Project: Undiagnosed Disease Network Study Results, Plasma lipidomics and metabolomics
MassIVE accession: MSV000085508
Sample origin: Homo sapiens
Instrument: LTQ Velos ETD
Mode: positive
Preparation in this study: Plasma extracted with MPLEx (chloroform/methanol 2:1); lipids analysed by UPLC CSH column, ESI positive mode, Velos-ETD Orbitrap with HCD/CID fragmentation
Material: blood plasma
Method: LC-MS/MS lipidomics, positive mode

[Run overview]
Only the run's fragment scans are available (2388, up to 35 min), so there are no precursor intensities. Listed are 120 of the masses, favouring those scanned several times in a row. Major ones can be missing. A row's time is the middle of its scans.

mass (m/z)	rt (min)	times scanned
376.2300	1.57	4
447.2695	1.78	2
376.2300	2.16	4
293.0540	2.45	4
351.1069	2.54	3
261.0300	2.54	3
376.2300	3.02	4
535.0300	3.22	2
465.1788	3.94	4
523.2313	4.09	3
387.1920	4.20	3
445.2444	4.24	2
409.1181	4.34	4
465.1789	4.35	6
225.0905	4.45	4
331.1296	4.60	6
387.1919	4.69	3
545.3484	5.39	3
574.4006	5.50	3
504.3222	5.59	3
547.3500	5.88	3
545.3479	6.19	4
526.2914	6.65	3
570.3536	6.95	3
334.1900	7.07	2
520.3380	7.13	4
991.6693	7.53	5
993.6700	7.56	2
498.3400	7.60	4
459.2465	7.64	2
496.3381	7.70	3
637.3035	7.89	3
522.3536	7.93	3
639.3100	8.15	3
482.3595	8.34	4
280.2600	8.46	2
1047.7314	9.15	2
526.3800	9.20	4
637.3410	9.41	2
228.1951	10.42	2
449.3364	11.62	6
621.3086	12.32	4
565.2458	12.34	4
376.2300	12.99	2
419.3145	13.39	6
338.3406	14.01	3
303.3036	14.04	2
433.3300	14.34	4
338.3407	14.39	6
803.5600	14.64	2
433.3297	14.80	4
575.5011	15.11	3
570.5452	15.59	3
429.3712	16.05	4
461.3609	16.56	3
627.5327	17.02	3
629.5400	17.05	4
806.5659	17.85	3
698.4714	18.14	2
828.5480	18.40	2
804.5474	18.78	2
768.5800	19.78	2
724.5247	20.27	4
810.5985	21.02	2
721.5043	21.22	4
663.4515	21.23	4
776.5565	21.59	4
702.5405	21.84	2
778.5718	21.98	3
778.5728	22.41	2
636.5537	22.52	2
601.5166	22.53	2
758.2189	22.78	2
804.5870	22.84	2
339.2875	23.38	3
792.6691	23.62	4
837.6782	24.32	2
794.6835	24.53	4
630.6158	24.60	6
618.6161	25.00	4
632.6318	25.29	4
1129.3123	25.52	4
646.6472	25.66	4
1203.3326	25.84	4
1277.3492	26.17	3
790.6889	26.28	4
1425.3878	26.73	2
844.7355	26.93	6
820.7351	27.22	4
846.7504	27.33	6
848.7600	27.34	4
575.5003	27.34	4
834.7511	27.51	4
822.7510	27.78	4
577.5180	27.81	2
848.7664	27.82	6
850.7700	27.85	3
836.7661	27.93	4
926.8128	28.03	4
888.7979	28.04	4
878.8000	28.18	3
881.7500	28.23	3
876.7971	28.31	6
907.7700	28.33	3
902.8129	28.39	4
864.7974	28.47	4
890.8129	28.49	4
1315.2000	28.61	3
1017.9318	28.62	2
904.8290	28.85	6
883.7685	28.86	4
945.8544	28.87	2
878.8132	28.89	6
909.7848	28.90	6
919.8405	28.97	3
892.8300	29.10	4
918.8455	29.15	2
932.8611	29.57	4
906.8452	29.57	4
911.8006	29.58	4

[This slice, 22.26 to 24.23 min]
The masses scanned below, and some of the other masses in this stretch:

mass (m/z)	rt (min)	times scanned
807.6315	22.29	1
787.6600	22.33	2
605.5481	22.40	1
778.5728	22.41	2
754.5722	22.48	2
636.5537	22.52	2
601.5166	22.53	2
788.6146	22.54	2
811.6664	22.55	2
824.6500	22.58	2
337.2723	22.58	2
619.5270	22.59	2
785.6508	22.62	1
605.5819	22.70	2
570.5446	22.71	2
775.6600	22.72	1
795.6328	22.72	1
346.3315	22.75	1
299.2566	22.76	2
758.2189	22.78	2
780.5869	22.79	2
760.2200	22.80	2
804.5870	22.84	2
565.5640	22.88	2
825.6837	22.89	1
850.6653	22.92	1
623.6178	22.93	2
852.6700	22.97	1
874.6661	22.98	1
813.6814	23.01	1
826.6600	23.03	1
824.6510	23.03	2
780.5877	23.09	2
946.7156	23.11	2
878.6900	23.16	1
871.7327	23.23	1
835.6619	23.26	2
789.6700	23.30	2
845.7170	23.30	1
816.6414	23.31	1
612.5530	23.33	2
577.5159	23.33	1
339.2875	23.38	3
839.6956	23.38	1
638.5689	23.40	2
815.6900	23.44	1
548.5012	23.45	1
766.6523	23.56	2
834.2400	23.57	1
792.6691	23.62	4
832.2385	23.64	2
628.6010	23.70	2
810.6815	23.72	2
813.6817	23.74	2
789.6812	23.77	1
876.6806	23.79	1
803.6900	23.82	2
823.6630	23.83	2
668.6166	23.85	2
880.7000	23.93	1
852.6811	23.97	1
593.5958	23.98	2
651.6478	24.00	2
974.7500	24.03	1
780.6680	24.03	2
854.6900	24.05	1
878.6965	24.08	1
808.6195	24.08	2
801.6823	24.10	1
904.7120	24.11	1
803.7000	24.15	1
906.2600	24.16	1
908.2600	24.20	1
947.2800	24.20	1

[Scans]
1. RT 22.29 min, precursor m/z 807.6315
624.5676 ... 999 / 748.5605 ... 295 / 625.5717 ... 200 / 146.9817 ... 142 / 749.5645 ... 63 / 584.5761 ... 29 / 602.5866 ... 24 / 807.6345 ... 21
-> Tentatively the lipid SM 40:2;O2 (C45H89N2O6P, [M+Na]+).
Peak formulas, by exact mass:
  807.6345 precursor
  748.5605 C42H80NNaO6P+ (C3H9N lost)
  146.9817 C2H5NaO4P+

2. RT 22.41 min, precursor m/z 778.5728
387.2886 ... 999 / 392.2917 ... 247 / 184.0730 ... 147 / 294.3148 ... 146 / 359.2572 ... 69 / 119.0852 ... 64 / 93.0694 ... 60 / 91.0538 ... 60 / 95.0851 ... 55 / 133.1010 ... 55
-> Composition C45H81NO7P+; not identified further. Likely class: Glycerophospholipids.
Peak formulas, by exact mass:
  392.2917 C20H43NO4P+
  387.2886 C25H39O3+
  359.2572 C23H35O3+
  294.3148 C20H40N+
  184.0730 C5H15NO4P+
  133.1010 C10H13+
  119.0852 C9H11+
  95.0851 C7H11+
  93.0694 C7H9+
  91.0538 C7H7+

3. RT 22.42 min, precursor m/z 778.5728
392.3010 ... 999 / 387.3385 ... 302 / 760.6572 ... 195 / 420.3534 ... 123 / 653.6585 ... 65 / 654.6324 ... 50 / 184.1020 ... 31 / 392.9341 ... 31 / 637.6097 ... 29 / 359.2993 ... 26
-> Composition C45H81NO7P+; not identified further. A better scan would help confirm this.

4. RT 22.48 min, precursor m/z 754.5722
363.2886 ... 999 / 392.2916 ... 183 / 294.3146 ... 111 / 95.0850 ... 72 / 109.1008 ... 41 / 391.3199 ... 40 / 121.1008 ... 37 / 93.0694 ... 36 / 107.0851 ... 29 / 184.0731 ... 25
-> Composition C43H81NO7P+; not identified further. Likely class: Glycerophospholipids.
Peak formulas, by exact mass:
  392.2916 C20H43NO4P+
  363.2886 C23H39O3+
  294.3146 C20H40N+
  109.1008 C8H13+
  95.0850 C7H11+

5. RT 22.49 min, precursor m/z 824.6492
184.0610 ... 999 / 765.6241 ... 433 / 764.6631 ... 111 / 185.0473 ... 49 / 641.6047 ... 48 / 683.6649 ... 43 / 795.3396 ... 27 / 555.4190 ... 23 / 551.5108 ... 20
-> Ion formula probably C48H91NO7P+. A better scan would help confirm this.

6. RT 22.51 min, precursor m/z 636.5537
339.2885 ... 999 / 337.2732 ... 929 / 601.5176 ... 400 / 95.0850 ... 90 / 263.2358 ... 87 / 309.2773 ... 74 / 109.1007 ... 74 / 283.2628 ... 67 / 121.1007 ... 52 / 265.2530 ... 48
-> Lipid: DG 18:1_18:2 (C39H70O5, [M+NH4]+). Double-bond positions are not determined.
Peak formulas, by exact mass:
  601.5176 C39H69O4+ (H2O + NH3 lost)
  339.2885 C21H39O3+
  337.2732 C21H37O3+
  309.2773 C20H37O2+
  283.2628 C18H35O2+
  265.2530 C18H33O+
  263.2358 C18H31O+
  121.1007 C9H13+
  109.1007 C8H13+
  95.0850 C7H11+

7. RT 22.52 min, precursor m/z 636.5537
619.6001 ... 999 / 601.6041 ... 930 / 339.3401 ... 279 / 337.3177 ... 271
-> Likely inorganic or metal-containing ion.

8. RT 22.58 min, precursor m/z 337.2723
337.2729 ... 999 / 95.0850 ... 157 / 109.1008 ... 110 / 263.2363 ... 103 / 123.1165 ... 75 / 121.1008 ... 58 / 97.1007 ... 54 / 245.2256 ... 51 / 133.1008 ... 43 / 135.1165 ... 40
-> Composition C21H37O3+; not identified further.
Peak formulas, by exact mass:
  337.2729 precursor
  263.2363 C18H31O+ (C3H6O2 lost)
  245.2256 C18H29+ (C3H8O3 lost)
  135.1165 C10H15+
  133.1008 C10H13+
  123.1165 C9H15+
  121.1008 C9H13+
  109.1008 C8H13+
  97.1007 C7H13+
  95.0850 C7H11+

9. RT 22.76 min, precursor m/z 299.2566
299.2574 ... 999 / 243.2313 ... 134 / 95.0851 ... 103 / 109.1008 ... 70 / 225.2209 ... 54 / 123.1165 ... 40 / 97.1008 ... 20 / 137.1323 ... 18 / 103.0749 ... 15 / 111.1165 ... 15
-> Composition C18H35O3+; not identified further. Likely class: Glycerolipids.
Peak formulas, by exact mass:
  299.2574 precursor
  243.2313 C15H31O2+ (C3H4O lost)
  225.2209 C15H29O+ (C3H6O2 lost)
  137.1323 C10H17+
  123.1165 C9H15+
  111.1165 C8H15+
  109.1008 C8H13+
  103.0749 C5H11O2+
  97.1008 C7H13+
  95.0851 C7H11+

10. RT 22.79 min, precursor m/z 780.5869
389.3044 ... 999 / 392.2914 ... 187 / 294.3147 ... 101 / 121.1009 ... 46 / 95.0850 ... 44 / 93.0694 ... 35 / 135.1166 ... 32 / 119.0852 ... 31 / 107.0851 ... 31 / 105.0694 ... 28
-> Composition C45H83NO7P+; not identified further. Likely class: Glycerophospholipids.
Peak formulas, by exact mass:
  392.2914 C20H43NO4P+
  389.3044 C25H41O3+
  294.3147 C20H40N+
  121.1009 C9H13+
  95.0850 C7H11+

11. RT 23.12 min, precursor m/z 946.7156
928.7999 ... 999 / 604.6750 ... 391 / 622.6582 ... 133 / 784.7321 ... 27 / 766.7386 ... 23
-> Composition C52H100NO13+; not identified further. A better scan would help confirm this. Some main peaks are unassigned, so the spectrum may be mixed.

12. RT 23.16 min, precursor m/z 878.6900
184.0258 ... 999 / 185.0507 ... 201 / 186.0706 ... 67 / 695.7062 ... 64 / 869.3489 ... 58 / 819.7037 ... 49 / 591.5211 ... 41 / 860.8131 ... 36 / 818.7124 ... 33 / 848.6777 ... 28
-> Ion formula probably C52H95NO7P+. The selected precursor is its M+2 isotope peak.

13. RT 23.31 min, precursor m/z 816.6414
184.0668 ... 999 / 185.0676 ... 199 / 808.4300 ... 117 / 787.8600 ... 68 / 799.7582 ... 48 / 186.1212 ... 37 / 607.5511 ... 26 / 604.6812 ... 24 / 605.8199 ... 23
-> Ion formula probably C46H91NO8P+. A better scan would help confirm this. Some main peaks are unassigned, so the spectrum may be mixed.

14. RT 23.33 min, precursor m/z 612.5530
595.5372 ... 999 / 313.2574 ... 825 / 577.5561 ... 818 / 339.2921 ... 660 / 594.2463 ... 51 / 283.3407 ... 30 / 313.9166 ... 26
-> Composition C37H74NO5+; not identified further. A better scan would help confirm this. Some main peaks are unassigned, so the spectrum may be mixed.

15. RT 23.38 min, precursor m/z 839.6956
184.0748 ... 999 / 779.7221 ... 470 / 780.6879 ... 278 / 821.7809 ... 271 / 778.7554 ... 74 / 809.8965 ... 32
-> Tentatively the lipid SM 44:3;O2 (C49H95N2O6P, [M+H]+). A better scan would help confirm this.
Peak formulas, by exact mass:
  184.0748 C12H10NO+

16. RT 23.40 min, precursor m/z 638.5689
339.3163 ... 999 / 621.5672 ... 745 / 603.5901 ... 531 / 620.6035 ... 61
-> Ion formula probably C39H76NO5+. A better scan would help confirm this.

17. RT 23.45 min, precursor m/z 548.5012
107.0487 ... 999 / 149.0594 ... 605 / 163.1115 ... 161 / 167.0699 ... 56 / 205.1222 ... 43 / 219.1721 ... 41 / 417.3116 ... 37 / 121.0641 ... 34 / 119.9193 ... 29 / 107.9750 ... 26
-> [M+NH4]+ of C35H62O3; probably Irganox 1076, CCCCCCCCCCCCCCCCCCOC(=O)CCc1cc(C(C)(C)C)c(O)c(C(C)(C)C)c1 or a near isomer. Likely class: Fatty Acyls.
Peak formulas, by exact mass:
  205.1222 C13H17O2+
  167.0699 C9H11O3+
  163.1115 C11H15O+
  149.0594 C9H9O2+
  107.0487 C7H7O+

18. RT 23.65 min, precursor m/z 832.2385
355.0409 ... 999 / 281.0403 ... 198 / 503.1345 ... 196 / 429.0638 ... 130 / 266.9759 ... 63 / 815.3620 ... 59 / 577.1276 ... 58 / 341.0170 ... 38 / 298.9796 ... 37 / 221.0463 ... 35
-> Likely siloxane background ion. A better scan would help confirm this.

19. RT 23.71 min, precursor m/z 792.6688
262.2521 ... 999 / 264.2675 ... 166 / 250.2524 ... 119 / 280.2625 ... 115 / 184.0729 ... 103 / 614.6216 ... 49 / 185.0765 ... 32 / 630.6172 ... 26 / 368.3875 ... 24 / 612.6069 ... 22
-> Tentatively the lipid HexCer 42:2;O2 (C48H91NO8, [M+H-H2O]+).
Peak formulas, by exact mass:
  614.6216 C42H80NO+
  280.2625 C18H34NO+
  264.2675 C18H34N+
  262.2521 C18H32N+
  250.2524 C17H32N+

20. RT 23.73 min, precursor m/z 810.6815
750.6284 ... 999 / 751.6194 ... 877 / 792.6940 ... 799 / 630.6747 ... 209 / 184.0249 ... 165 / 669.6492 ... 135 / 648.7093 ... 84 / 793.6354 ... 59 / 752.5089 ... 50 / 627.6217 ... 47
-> Ion formula probably C48H92NO8+. A better scan would help confirm this.

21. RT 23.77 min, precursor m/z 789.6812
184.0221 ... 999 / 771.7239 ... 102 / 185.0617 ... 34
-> Ion formula probably C45H94N2O6P+. A better scan would help confirm this. Some main peaks are unassigned, so the spectrum may be mixed.

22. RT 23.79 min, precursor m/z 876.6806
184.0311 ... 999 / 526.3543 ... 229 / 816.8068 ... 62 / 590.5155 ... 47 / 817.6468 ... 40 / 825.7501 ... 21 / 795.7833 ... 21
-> Likely the lipid PC O-44:6 (C52H94NO7P, [M+H]+). A better scan would help confirm this.
Peak formulas, by exact mass:
  817.6468 C50H90O6P+ (C2H5NO lost)

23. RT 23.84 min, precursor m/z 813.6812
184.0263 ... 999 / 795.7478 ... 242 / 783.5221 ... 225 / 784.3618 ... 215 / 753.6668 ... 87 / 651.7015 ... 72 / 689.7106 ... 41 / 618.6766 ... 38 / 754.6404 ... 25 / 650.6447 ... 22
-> Ion formula probably C47H94N2O6P+. A better scan would help confirm this.

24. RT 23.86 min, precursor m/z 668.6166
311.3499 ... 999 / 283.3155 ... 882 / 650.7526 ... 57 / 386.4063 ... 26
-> Composition C41H82NO5+; not identified further. A better scan would help confirm this. Some main peaks are unassigned, so the spectrum may be mixed.

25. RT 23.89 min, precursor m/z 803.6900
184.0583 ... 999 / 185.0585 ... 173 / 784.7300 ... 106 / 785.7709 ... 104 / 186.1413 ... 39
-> Ion formula probably C46H94N2O6P+. The selected precursor is its M+2 isotope peak.

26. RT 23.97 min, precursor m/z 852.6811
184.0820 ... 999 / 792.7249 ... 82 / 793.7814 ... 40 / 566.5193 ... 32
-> Ion formula probably C50H95NO7P+. A better scan would help confirm this.

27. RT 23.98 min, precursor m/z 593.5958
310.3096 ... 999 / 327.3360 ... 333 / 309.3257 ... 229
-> [M+H]+ of C38H76N2O2; probably CCCCCCCCCCCCCCCCCC(=O)NCCNC(=O)CCCCCCCCCCCCCCCCC or a near isomer. Likely class: Fatty Acyls.
Peak formulas, by exact mass:
  327.3360 C20H43N2O+
  310.3096 C20H40NO+
  309.3257 C20H41N2+

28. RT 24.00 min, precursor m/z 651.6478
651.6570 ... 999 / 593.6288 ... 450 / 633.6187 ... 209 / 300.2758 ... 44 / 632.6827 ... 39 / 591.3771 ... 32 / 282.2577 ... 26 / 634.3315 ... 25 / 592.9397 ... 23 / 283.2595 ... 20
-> Likely inorganic or metal-containing ion. A better scan would help confirm this.

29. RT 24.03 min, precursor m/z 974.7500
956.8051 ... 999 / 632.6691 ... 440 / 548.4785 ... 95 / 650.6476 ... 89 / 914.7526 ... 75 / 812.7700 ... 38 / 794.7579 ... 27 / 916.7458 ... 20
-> Ion formula probably C54H104NO13+. A better scan would help confirm this. Some main peaks are unassigned, so the spectrum may be mixed.

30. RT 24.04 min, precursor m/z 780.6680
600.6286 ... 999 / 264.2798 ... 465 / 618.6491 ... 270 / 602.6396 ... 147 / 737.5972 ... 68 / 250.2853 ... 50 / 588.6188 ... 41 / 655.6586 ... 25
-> Composition C47H90NO7+; not identified further. A better scan would help confirm this.

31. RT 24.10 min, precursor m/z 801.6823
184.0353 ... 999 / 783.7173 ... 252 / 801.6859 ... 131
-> Ion formula probably C46H94N2O6P+. A better scan would help confirm this.

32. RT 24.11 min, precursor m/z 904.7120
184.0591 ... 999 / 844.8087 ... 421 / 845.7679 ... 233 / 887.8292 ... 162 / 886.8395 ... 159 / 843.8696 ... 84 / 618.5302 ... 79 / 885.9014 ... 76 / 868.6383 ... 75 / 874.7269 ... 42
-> Likely the lipid PC O-46:6 (C54H98NO7P, [M+H]+). A better scan would help confirm this.
Peak formulas, by exact mass:
  184.0591 C8H10NO4+

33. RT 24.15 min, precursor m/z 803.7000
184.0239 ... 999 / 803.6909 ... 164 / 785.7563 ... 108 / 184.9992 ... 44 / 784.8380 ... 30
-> Ion formula probably C46H96N2O6P+. A better scan would help confirm this.

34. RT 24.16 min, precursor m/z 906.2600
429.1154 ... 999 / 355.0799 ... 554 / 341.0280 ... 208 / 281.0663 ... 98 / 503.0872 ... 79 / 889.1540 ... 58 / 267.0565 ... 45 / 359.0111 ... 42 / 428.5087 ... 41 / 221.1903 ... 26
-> Likely siloxane background ion. A better scan would help confirm this.

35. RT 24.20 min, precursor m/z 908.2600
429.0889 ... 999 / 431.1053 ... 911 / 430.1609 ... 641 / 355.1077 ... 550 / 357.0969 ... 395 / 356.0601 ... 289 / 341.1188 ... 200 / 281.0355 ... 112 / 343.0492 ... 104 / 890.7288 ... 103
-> Likely siloxane background ion. A better scan would help confirm this.

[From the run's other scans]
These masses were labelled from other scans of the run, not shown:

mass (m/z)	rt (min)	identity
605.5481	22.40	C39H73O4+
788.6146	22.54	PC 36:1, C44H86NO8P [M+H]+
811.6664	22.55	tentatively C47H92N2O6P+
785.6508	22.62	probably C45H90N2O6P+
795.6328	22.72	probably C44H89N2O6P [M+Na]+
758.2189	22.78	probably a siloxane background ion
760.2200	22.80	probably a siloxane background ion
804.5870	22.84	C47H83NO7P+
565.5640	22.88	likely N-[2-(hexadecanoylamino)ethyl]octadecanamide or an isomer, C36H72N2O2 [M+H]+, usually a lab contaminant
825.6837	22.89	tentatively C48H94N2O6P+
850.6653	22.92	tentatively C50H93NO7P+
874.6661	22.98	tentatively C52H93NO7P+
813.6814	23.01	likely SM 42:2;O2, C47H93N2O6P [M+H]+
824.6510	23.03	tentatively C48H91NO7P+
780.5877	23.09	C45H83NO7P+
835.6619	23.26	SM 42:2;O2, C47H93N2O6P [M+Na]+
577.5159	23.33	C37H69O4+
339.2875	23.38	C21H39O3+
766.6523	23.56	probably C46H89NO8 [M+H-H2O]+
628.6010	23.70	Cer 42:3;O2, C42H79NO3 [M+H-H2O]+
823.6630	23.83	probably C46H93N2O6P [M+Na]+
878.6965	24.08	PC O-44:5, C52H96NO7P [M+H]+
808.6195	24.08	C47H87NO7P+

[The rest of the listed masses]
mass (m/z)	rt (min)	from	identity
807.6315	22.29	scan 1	tentatively SM 40:2;O2, C45H89N2O6P [M+Na]+
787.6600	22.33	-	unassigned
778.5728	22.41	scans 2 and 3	C45H81NO7P+
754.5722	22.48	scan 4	C43H81NO7P+
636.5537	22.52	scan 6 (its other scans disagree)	DG 18:1_18:2, C39H70O5 [M+NH4]+
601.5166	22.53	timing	probably [M+H-H2O]+ of the molecule that gives 636.5537 (DG 18:1_18:2)
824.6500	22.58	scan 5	tentatively C48H91NO7P+
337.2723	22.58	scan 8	C21H37O3+
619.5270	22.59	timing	probably [M+H]+ of the molecule that gives 636.5537 (DG 18:1_18:2)
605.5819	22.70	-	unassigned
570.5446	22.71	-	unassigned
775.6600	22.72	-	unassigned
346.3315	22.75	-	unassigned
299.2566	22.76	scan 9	C18H35O3+
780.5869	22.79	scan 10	C45H83NO7P+
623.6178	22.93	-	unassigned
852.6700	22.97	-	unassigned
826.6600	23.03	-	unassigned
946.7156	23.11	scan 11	probably C52H100NO13+ (the spectrum may be mixed)
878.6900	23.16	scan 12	perhaps an isotope peak of C52H95NO7P+
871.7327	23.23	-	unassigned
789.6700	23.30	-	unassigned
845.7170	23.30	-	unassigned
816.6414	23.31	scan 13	tentatively C46H91NO8P+ (the spectrum may be mixed)
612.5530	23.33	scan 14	probably C37H74NO5+ (the spectrum may be mixed)
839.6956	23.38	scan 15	tentatively SM 44:3;O2, C49H95N2O6P [M+H]+
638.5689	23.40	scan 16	tentatively C39H76NO5+
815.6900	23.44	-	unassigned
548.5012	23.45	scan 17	likely Irganox 1076 or an isomer, C35H62O3 [M+NH4]+, usually a lab contaminant
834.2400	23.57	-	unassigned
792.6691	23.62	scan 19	tentatively HexCer 42:2;O2, C48H91NO8 [M+H-H2O]+
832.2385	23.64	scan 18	probably a siloxane background ion
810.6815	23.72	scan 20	tentatively C48H92NO8+
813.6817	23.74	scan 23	tentatively C47H94N2O6P+
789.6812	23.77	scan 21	tentatively C45H94N2O6P+ (the spectrum may be mixed)
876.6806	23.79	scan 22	likely PC O-44:6, C52H94NO7P [M+H]+
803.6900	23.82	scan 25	perhaps an isotope peak of C46H94N2O6P+
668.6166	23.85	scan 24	probably C41H82NO5+ (the spectrum may be mixed)
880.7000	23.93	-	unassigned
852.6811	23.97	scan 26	tentatively C50H95NO7P+
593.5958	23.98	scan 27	likely CCCCCCCCCCCCCCCCCC(=O)NCCNC(=O)CCCCCCCCCCCCCCCCC or an isomer, C38H76N2O2 [M+H]+, usually a lab contaminant
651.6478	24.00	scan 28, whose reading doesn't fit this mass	unassigned
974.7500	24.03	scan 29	tentatively C54H104NO13+ (the spectrum may be mixed)
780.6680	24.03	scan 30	probably C47H90NO7+
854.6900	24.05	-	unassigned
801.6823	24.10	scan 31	tentatively C46H94N2O6P+
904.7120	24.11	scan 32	likely PC O-46:6, C54H98NO7P [M+H]+
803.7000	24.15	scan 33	tentatively C46H96N2O6P+
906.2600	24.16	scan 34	probably a siloxane background ion
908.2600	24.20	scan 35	probably a siloxane background ion
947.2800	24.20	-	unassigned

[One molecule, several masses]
- At 22.52 min, 3 masses probably come from one molecule, DG 18:1_18:2 (C39H70O5): 636.5537 [M+NH4]+, 619.5270 [M+H]+ and 601.5166 [M+H-H2O]+.